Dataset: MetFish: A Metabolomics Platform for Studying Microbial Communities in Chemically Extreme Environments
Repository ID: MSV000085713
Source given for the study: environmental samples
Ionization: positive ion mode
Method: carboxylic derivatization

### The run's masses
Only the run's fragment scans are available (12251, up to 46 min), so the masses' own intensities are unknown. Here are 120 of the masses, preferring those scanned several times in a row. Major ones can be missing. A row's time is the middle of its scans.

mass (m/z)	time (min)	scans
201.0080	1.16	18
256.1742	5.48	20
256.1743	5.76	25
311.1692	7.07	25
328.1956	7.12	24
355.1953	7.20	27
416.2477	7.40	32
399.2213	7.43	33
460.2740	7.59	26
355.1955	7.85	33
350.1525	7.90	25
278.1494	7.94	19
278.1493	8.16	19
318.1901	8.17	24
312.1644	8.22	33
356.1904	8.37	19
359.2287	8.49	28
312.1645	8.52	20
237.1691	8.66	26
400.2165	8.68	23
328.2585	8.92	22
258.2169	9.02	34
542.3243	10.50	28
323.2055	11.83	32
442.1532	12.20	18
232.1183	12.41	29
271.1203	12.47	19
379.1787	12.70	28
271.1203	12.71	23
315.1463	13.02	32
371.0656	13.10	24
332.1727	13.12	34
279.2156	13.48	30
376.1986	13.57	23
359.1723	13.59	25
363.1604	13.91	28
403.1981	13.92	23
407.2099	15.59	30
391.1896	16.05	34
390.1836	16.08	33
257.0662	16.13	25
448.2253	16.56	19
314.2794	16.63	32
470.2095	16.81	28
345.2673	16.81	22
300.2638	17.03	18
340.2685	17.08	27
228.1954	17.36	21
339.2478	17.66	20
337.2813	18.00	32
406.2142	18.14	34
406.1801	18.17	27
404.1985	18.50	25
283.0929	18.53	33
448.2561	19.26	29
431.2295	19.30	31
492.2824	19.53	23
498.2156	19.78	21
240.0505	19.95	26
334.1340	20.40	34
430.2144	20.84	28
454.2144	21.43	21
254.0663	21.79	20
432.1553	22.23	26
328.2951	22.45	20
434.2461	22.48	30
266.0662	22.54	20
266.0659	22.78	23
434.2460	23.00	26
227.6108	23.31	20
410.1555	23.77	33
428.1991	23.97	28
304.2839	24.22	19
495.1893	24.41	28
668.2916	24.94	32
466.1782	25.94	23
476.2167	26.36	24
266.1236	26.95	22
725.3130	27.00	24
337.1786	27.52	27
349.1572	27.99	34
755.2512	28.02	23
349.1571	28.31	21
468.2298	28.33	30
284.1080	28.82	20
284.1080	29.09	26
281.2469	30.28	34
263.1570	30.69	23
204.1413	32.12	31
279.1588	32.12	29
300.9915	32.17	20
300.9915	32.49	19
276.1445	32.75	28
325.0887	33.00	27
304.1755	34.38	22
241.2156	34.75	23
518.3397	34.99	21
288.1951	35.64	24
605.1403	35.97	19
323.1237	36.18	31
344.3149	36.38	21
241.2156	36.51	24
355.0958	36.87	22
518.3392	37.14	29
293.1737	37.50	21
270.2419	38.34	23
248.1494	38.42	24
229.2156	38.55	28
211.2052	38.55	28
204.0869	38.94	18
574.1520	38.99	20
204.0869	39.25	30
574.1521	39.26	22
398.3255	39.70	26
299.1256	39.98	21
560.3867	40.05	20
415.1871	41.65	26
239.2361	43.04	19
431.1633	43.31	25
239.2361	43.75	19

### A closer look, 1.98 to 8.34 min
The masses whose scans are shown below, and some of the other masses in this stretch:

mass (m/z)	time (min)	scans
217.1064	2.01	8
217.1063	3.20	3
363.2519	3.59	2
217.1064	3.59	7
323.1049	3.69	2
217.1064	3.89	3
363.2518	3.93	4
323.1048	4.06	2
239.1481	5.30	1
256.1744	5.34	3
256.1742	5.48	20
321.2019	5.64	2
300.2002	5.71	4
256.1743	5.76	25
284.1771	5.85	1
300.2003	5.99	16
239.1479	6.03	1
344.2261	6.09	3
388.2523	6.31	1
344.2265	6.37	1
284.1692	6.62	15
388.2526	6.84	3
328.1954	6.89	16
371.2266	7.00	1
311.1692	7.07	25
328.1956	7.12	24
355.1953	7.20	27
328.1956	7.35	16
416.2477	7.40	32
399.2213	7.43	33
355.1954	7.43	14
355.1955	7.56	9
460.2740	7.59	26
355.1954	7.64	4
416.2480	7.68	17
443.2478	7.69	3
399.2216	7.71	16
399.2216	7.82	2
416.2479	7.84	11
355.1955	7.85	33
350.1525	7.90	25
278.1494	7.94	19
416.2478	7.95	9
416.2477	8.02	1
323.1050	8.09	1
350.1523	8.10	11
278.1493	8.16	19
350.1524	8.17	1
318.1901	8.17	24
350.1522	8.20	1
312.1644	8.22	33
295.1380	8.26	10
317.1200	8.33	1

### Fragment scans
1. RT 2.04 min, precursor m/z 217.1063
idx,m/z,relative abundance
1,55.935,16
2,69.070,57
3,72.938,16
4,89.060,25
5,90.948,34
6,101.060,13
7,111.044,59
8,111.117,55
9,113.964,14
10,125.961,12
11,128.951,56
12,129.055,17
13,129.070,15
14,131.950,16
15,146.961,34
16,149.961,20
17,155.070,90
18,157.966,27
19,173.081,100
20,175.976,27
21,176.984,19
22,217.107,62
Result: Likely formula C10H16O5 ([M+H]+, ion C10H17O5+).
Peaks:
- 69.070 = C5H9+
- 89.060 = C4H9O2+
- 101.060 = C5H9O2+
- 111.044 = C6H7O2+
- 111.117 = C8H15+
- 129.055 = C6H9O3+ (loss of C4H8O2)
- 155.070 = C8H11O3+ (loss of C2H6O2)
- 173.081 = C8H13O4+ (loss of C2H4O)
- 217.107 = C10H17O5+ (precursor)

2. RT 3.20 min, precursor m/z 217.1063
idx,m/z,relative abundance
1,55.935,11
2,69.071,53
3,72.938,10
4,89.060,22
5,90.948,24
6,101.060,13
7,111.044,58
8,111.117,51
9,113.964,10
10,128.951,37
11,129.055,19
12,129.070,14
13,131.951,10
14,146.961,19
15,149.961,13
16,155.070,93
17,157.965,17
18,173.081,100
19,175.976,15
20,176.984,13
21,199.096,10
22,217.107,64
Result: Likely formula C10H16O5 ([M+H]+, ion C10H17O5+).
Peaks:
- 69.071 = C5H9+
- 89.060 = C4H9O2+
- 101.060 = C5H9O2+
- 111.044 = C6H7O2+
- 111.117 = C8H15+
- 129.055 = C6H9O3+ (loss of C4H8O2)
- 155.070 = C8H11O3+ (loss of C2H6O2)
- 173.081 = C8H13O4+ (loss of C2H4O)
- 199.096 = C10H15O4+ (loss of H2O)
- 217.107 = C10H17O5+ (precursor)

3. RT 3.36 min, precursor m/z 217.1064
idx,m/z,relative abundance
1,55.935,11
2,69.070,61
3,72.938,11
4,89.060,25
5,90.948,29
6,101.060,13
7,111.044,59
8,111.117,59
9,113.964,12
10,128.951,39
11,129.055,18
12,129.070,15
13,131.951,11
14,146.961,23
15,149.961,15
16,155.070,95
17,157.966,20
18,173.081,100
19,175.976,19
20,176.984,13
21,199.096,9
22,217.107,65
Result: Likely formula C10H16O5 ([M+H]+, ion C10H17O5+).
Peaks:
- 69.070 = C5H9+
- 89.060 = C4H9O2+
- 101.060 = C5H9O2+
- 111.044 = C6H7O2+
- 111.117 = C8H15+
- 129.055 = C6H9O3+ (loss of C4H8O2)
- 155.070 = C8H11O3+ (loss of C2H6O2)
- 173.081 = C8H13O4+ (loss of C2H4O)
- 199.096 = C10H15O4+ (loss of H2O)
- 217.107 = C10H17O5+ (precursor)

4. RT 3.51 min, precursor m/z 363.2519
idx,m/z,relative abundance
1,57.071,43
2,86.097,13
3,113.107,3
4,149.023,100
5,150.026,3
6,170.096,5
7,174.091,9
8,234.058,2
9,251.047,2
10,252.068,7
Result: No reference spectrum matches. No formula scored well. Fragments with one fitting formula: 149.023 C8H5O3+, 86.097 C5H12N+.

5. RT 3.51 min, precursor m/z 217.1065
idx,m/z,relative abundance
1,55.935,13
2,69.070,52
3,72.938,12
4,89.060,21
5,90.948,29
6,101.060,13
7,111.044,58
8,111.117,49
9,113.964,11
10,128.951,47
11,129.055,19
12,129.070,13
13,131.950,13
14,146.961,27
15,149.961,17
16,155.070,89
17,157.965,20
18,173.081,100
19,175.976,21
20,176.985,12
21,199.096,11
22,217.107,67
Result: Best ion formula, uncertain: C10H17O5+.
Peaks:
- 69.070 = C5H9+
- 89.060 = C4H9O2+
- 101.060 = C5H9O2+
- 111.044 = C6H7O2+
- 111.117 = C8H15+
- 129.055 = C6H9O3+ (loss of C4H8O2)
- 155.070 = C8H11O3+ (loss of C2H6O2)
- 173.081 = C8H13O4+ (loss of C2H4O)
- 199.096 = C10H15O4+ (loss of H2O)
- 217.107 = C10H17O5+ (precursor)

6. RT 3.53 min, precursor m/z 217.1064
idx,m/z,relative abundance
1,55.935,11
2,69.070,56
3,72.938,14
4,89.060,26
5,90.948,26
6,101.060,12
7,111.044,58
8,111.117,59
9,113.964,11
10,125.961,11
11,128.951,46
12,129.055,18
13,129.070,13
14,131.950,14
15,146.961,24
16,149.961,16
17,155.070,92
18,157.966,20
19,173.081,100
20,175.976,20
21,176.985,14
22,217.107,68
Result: Best ion formula, uncertain: C10H17O5+.
Peaks:
- 69.070 = C5H9+
- 89.060 = C4H9O2+
- 101.060 = C5H9O2+
- 111.044 = C6H7O2+
- 111.117 = C8H15+
- 129.055 = C6H9O3+ (loss of C4H8O2)
- 155.070 = C8H11O3+ (loss of C2H6O2)
- 173.081 = C8H13O4+ (loss of C2H4O)
- 217.107 = C10H17O5+ (precursor)

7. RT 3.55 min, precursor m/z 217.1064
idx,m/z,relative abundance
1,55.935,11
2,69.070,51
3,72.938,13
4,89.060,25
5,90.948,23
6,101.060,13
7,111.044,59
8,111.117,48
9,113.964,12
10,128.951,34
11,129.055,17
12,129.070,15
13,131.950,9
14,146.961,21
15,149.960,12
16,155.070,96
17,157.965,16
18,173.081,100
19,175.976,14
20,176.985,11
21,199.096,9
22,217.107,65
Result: [M+H]+ of C10H16O5; a weak lead is Lactone G (AA-DEG), O=C1CCCCC(=O)OCCOCCO1 or something close to it.
Peaks:
- 69.070 = C5H9+
- 89.060 = C4H9O2+
- 101.060 = C5H9O2+
- 111.044 = C6H7O2+
- 111.117 = C8H15+
- 129.055 = C6H9O3+ (loss of C4H8O2)
- 155.070 = C8H11O3+ (loss of C2H6O2)
- 173.081 = C8H13O4+ (loss of C2H4O)
- 199.096 = C10H15O4+ (loss of H2O)
- 217.107 = C10H17O5+ (precursor)
Chance of each structure:
- Lactone G (AA-DEG), O=C1CCCCC(=O)OCCOCCO1 as [M+H]+ (31%)
- bis(2-hydroxyethyl) hexanedioate, O=C(CCCCC(=O)OCCO)OCCO as [M+H-H2O]+ (7%)
- 6-[2-(2-hydroxyethoxy)ethoxy]-6-oxohexanoic acid, O=C(O)CCCCC(=O)OCCOCCO as [M+H-H2O]+ (6%)
- not listed (56%)

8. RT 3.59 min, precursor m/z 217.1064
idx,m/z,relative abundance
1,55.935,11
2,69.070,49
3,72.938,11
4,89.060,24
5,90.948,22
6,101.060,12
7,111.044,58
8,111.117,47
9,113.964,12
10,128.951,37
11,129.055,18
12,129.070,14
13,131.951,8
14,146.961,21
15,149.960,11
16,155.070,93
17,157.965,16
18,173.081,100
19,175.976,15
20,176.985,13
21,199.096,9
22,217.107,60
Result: Best ion formula, uncertain: C10H17O5+.
Peaks:
- 69.070 = C5H9+
- 89.060 = C4H9O2+
- 101.060 = C5H9O2+
- 111.044 = C6H7O2+
- 111.117 = C8H15+
- 129.055 = C6H9O3+ (loss of C4H8O2)
- 155.070 = C8H11O3+ (loss of C2H6O2)
- 173.081 = C8H13O4+ (loss of C2H4O)
- 199.096 = C10H15O4+ (loss of H2O)
- 217.107 = C10H17O5+ (precursor)
Chance of each structure for C10H16O5 [M+H]+:
- Lactone G (AA-DEG), O=C1CCCCC(=O)OCCOCCO1 (10%)
- not listed (90%)

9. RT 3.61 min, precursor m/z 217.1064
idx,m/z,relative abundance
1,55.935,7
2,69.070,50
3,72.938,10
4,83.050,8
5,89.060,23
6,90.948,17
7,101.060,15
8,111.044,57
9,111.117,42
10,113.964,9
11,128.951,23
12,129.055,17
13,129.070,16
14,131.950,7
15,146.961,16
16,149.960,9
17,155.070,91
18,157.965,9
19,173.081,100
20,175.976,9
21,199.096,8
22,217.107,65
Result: [M+H]+ of C10H16O5; a weak lead is Lactone G (AA-DEG), O=C1CCCCC(=O)OCCOCCO1 or something close to it.
Peaks:
- 69.070 = C5H9+
- 83.050 = C5H7O+
- 89.060 = C4H9O2+
- 101.060 = C5H9O2+
- 111.044 = C6H7O2+
- 111.117 = C8H15+
- 129.055 = C6H9O3+ (loss of C4H8O2)
- 155.070 = C8H11O3+ (loss of C2H6O2)
- 173.081 = C8H13O4+ (loss of C2H4O)
- 199.096 = C10H15O4+ (loss of H2O)
- 217.107 = C10H17O5+ (precursor)
Chance of each structure:
- Lactone G (AA-DEG), O=C1CCCCC(=O)OCCOCCO1 as [M+H]+ (32%)
- bis(2-hydroxyethyl) hexanedioate, O=C(CCCCC(=O)OCCO)OCCO as [M+H-H2O]+ (7%)
- 6-[2-(2-hydroxyethoxy)ethoxy]-6-oxohexanoic acid, O=C(O)CCCCC(=O)OCCOCCO as [M+H-H2O]+ (6%)
- not listed (55%)

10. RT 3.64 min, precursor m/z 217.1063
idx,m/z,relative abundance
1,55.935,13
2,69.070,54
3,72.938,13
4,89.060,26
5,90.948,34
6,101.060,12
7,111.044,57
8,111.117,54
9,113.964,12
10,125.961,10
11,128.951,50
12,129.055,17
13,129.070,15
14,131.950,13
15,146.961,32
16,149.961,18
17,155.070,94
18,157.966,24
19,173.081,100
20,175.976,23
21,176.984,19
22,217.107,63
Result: Likely formula C10H16O5 ([M+H]+, ion C10H17O5+).
Peaks:
- 69.070 = C5H9+
- 89.060 = C4H9O2+
- 101.060 = C5H9O2+
- 111.044 = C6H7O2+
- 111.117 = C8H15+
- 129.055 = C6H9O3+ (loss of C4H8O2)
- 155.070 = C8H11O3+ (loss of C2H6O2)
- 173.081 = C8H13O4+ (loss of C2H4O)
- 217.107 = C10H17O5+ (precursor)

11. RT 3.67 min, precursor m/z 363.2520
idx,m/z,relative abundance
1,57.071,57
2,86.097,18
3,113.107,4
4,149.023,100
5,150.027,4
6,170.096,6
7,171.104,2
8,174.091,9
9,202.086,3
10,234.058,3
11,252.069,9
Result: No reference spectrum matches. No formula scored well. Fragments with one fitting formula: 149.023 C8H5O3+, 86.097 C5H12N+.

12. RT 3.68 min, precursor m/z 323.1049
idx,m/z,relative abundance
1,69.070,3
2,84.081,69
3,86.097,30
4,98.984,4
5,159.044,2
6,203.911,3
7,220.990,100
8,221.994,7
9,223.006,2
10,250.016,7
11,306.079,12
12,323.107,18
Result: Likely formula C15H18N2O4S ([M+H]+, ion C15H19N2O4S+).
Peaks:
- 84.081 = C5H10N+
- 86.097 = C5H12N+
- 306.079 = C15H16NO4S+ (loss of NH3)
- 323.107 = C15H19N2O4S+ (precursor)

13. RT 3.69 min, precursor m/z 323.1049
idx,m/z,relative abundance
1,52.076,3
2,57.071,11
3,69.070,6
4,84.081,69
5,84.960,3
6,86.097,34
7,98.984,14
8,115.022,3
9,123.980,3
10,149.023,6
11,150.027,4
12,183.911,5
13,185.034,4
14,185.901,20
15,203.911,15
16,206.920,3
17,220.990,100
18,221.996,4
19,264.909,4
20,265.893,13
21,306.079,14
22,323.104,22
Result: Best ion formula, uncertain: C15H19N2O4S+. A better scan would help confirm this.
Peaks:
- 57.071 = C4H9+
- 69.070 = C5H9+
- 84.081 = C5H10N+
- 86.097 = C5H12N+
- 149.023 = C8H5O3+
- 323.104 = C15H19N2O4S+ (precursor)

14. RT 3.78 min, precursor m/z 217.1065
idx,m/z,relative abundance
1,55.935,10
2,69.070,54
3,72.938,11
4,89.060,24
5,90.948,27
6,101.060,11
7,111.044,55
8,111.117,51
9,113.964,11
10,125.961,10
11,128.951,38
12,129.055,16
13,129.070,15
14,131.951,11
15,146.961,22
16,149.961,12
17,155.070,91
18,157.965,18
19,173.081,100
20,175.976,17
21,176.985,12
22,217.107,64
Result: Best ion formula, uncertain: C10H17O5+.
Peaks:
- 69.070 = C5H9+
- 89.060 = C4H9O2+
- 101.060 = C5H9O2+
- 111.044 = C6H7O2+
- 111.117 = C8H15+
- 129.055 = C6H9O3+ (loss of C4H8O2)
- 155.070 = C8H11O3+ (loss of C2H6O2)
- 173.081 = C8H13O4+ (loss of C2H4O)
- 217.107 = C10H17O5+ (precursor)

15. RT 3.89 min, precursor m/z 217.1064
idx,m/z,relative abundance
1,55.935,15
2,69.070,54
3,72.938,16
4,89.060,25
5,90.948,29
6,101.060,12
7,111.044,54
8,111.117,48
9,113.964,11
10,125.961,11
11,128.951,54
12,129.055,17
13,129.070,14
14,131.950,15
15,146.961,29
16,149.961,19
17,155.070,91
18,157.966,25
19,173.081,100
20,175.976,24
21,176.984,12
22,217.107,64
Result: Best ion formula, uncertain: C10H17O5+. A better scan would help confirm this.
Peaks:
- 69.070 = C5H9+
- 89.060 = C4H9O2+
- 101.060 = C5H9O2+
- 111.044 = C6H7O2+
- 111.117 = C8H15+
- 129.055 = C6H9O3+ (loss of C4H8O2)
- 155.070 = C8H11O3+ (loss of C2H6O2)
- 173.081 = C8H13O4+ (loss of C2H4O)
- 217.107 = C10H17O5+ (precursor)

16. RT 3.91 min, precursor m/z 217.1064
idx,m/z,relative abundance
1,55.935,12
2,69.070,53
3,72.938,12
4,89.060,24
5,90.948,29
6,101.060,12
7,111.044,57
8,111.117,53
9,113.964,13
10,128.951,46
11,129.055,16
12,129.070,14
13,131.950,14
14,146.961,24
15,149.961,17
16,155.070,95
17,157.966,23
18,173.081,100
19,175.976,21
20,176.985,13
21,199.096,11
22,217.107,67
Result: Best ion formula, uncertain: C10H17O5+.
Peaks:
- 69.070 = C5H9+
- 89.060 = C4H9O2+
- 101.060 = C5H9O2+
- 111.044 = C6H7O2+
- 111.117 = C8H15+
- 129.055 = C6H9O3+ (loss of C4H8O2)
- 155.070 = C8H11O3+ (loss of C2H6O2)
- 173.081 = C8H13O4+ (loss of C2H4O)
- 199.096 = C10H15O4+ (loss of H2O)
- 217.107 = C10H17O5+ (precursor)

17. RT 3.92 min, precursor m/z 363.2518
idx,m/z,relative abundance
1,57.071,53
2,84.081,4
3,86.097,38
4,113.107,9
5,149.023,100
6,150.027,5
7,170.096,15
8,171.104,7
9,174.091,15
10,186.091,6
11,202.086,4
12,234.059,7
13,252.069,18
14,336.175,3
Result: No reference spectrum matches. No formula scored well. Fragments with one fitting formula: 170.096 C12H12N+, 149.023 C8H5O3+, 113.107 C6H13N2+, 86.097 C5H12N+.

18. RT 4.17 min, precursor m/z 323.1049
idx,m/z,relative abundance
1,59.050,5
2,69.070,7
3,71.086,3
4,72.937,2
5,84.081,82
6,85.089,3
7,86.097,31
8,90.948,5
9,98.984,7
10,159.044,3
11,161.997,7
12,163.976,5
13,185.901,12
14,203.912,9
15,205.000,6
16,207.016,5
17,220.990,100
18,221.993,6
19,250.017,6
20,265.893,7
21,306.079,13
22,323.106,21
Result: Best ion formula, uncertain: C15H19N2O4S+.
Peaks:
- 59.050 = C3H7O+
- 69.070 = C5H9+
- 84.081 = C5H10N+
- 86.097 = C5H12N+
- 250.017 = C11H8NO4S+ (loss of C4H11N)
- 306.079 = C15H16NO4S+ (loss of NH3)
- 323.106 = C15H19N2O4S+ (precursor)

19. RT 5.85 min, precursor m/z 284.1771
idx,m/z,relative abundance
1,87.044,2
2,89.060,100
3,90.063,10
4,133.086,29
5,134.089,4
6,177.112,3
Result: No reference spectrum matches. No formula scored well.

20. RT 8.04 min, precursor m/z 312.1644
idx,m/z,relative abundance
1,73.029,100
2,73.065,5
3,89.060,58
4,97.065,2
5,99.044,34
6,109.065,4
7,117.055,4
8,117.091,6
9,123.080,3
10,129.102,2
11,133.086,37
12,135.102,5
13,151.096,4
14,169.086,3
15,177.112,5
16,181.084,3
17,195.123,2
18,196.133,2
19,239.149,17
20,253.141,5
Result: Likely formula C12H22O8 ([M+NH4]+, ion C12H26NO8+). Class: Carboxylic acids and derivatives.
Peaks:
- 73.029 = C3H5O2+
- 73.065 = C4H9O+
- 89.060 = C4H9O2+
- 99.044 = C5H7O2+
- 117.091 = C6H13O2+
- 133.086 = C6H13O3+
- 135.102 = C6H15O3+
- 177.112 = C8H17O4+
- 239.149 = C10H23O6+ (loss of C2H3NO2)
Chance of each structure for C12H22O8 [M+NH4]+:
- O=COCCOCCOCCOCCOCCOC=O (in silico) (18%)
- not listed (82%)

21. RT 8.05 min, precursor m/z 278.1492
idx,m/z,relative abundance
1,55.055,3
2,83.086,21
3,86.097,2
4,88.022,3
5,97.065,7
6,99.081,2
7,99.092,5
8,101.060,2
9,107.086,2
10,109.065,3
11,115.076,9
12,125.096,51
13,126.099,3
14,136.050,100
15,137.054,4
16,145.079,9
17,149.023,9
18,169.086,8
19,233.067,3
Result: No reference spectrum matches. Ranked ion formulas (unconfirmed): C14H20N3O3+ 0.71. The first would be C14H19N3O3 as [M+H]+. Under C14H20N3O3+: peaks explained: 169.086 C9H13O3+, 149.023 C8H5O3+, 136.050 C6H6N3O+, 125.096 C8H13O+, 115.076 C6H11O2+, 99.092 C5H11N2+, 97.065 C6H9O+, 83.086 C6H11+.

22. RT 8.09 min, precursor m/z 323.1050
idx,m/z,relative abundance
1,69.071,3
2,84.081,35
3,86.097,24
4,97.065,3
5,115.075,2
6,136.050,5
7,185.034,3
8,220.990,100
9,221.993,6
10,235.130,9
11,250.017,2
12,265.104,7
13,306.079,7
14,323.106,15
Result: Best ion formula, uncertain: C15H19N2O4S+. A better scan would help confirm this.
Peaks:
- 84.081 = C5H10N+
- 86.097 = C5H12N+
- 306.079 = C15H16NO4S+ (loss of NH3)
- 323.106 = C15H19N2O4S+ (precursor)

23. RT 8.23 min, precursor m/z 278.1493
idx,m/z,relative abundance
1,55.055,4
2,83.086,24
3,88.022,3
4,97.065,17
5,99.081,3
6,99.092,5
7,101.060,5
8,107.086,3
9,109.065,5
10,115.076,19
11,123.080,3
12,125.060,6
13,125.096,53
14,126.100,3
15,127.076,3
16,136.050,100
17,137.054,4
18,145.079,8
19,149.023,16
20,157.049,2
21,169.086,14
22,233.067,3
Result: Level 4: C14H19N3O3 | [M+H]+.
Peaks:
- 83.086 = C6H11+
- 97.065 = C6H9O+
- 99.092 = C5H11N2+
- 101.060 = C5H9O2+
- 109.065 = C7H9O+
- 115.076 = C6H11O2+
- 125.060 = C7H9O2+
- 125.096 = C8H13O+
- 136.050 = C6H6N3O+
- 149.023 = C8H5O3+
- 169.086 = C9H13O3+

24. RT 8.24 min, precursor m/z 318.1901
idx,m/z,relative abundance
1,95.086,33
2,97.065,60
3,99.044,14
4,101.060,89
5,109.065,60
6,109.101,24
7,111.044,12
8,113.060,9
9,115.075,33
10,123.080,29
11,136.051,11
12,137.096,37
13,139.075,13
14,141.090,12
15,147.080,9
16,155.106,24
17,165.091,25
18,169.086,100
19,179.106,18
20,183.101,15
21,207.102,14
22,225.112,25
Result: Likely formula C15H24O6 ([M+NH4]+, ion C15H28NO6+).
Peaks:
- 95.086 = C7H11+
- 97.065 = C6H9O+
- 99.044 = C5H7O2+
- 101.060 = C5H9O2+
- 109.065 = C7H9O+
- 109.101 = C8H13+
- 111.044 = C6H7O2+
- 113.060 = C6H9O2+
- 115.075 = C6H11O2+
- 123.080 = C8H11O+
- 137.096 = C9H13O+
- 139.075 = C8H11O2+
- 141.090 = C8H13O2+
- 147.080 = C10H11O+
- 155.106 = C9H15O2+
- 165.091 = C10H13O2+
- 169.086 = C9H13O3+
- 183.101 = C10H15O3+
- 207.102 = C12H15O3+
- 225.112 = C12H17O4+

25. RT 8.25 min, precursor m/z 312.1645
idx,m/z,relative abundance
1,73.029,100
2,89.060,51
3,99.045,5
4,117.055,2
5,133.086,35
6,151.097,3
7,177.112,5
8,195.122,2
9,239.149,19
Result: Likely formula C12H22O8 ([M+NH4]+, ion C12H26NO8+).
Peaks:
- 73.029 = C3H5O2+
- 89.060 = C4H9O2+
- 99.045 = C5H7O2+
- 133.086 = C6H13O3+
- 177.112 = C8H17O4+
- 239.149 = C10H23O6+ (loss of C2H3NO2)
Chance of each structure for C12H22O8 [M+NH4]+:
- O=COCCOCCOCCOCCOCCOC=O (in silico) (18%)
- not listed (82%)

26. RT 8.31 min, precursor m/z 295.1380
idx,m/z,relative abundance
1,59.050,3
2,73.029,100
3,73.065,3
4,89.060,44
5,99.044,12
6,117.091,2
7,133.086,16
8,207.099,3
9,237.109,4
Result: This mass peaks at the same time as that of scan 20, and together they fit one molecule, C12H22O8, as [M+NH4]+ there and [M+H]+ here. That would make the ion C12H23O8+.
Peaks:
- 73.029 = C3H5O2+
- 89.060 = C4H9O2+
- 99.044 = C5H7O2+
- 133.086 = C6H13O3+
Chance of each structure for C12H22O8 [M+H]+:
- O=COCCOCCOCCOCCOCCOC=O (in silico) (13%)
- O=C(O)CCOCCOCCOCCOCCC(=O)O (6%)
- not listed (81%)

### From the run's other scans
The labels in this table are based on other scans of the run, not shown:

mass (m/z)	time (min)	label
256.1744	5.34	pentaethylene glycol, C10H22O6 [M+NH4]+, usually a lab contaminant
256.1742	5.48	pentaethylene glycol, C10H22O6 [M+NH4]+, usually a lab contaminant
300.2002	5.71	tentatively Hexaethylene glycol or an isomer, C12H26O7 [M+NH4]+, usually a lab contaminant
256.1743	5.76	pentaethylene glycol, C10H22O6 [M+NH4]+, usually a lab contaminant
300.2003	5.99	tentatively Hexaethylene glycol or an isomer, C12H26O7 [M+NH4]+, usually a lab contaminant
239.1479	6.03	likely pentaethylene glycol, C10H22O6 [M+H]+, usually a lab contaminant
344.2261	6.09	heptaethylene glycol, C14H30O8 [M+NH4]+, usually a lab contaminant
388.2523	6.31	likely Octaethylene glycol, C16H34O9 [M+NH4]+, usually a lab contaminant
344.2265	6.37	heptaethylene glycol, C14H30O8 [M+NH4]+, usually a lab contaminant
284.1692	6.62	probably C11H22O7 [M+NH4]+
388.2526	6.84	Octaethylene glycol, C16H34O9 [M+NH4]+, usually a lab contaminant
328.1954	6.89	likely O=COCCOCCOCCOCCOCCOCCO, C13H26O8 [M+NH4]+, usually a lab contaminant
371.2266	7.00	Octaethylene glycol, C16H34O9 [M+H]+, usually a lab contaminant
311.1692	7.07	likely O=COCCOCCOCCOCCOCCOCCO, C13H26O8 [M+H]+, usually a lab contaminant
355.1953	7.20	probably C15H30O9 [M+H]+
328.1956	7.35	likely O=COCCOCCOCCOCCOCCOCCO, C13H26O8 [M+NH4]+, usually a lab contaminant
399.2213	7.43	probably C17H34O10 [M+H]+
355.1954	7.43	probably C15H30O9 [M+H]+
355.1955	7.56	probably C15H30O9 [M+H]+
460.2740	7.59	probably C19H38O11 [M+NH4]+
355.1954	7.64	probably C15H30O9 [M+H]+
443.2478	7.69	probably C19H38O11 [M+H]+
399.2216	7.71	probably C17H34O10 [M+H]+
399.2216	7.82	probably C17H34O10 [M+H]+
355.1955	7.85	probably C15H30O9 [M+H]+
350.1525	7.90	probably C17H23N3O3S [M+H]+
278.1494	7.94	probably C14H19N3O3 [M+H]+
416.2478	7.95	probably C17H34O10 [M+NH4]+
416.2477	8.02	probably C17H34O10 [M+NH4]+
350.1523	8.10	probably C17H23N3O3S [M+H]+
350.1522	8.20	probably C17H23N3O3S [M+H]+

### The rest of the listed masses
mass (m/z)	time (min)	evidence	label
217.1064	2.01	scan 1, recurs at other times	probably C10H16O5 [M+H]+ (perhaps background, or a peak's tail)
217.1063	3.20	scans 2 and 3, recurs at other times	probably C10H16O5 [M+H]+ (perhaps background, or a peak's tail)
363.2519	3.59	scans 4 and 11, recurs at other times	unknown (perhaps background, or a peak's tail)
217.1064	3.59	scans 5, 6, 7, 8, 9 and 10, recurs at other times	tentatively Lactone G (AA-DEG) or an isomer, C10H16O5 [M+H]+, usually a lab contaminant (perhaps background, or a peak's tail)
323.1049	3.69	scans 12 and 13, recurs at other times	probably C15H18N2O4S [M+H]+ (perhaps background, or a peak's tail)
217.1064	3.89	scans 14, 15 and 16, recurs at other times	tentatively C10H17O5+ (perhaps background, or a peak's tail)
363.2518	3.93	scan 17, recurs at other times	unknown (perhaps background, or a peak's tail)
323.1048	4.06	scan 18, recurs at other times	tentatively C15H19N2O4S+ (perhaps background, or a peak's tail)
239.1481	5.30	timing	probably [M+H]+ of the molecule that gives 256.1744 (pentaethylene glycol), usually a lab contaminant
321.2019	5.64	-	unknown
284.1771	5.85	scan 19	unknown
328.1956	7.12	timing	probably [M+NH4]+ of the molecule that gives 311.1692 (likely O=COCCOCCOCCOCCOCCOCCO), usually a lab contaminant
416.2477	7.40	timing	probably [M+NH4]+ of the molecule that gives 399.2213 (C17H34O10)
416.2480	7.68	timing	probably [M+NH4]+ of the molecule that gives 399.2216 (C17H34O10)
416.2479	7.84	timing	probably [M+NH4]+ of the molecule that gives 399.2216 (C17H34O10)
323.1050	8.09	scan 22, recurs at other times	tentatively C15H19N2O4S+ (perhaps background, or a peak's tail)
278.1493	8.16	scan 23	probably C14H19N3O3 [M+H]+
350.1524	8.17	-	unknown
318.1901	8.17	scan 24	probably C15H24O6 [M+NH4]+
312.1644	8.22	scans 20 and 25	probably C12H22O8 [M+NH4]+
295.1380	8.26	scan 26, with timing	probably [M+H]+ of the molecule that gives 312.1644 (C12H22O8)
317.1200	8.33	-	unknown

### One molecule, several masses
- At 5.34 min, 2 masses probably come from one molecule, pentaethylene glycol (C10H22O6), usually a lab contaminant: 256.1744 [M+NH4]+ and 239.1481 [M+H]+.
- At 7.07 min, 2 masses probably come from one molecule, likely O=COCCOCCOCCOCCOCCOCCO (C13H26O8), usually a lab contaminant: 311.1692 [M+H]+ and 328.1956 [M+NH4]+.
- At 7.43 min, 2 masses probably come from one molecule, C17H34O10: 399.2213 [M+H]+ and 416.2477 [M+NH4]+.
- At 7.71 min, 2 masses probably come from one molecule, C17H34O10: 399.2216 [M+H]+ and 416.2480 [M+NH4]+.
- At 7.82 min, 2 masses probably come from one molecule, C17H34O10: 399.2216 [M+H]+ and 416.2479 [M+NH4]+.
- At 8.22 min, 2 masses probably come from one molecule, C12H22O8: 312.1644 [M+NH4]+ and 295.1380 [M+H]+.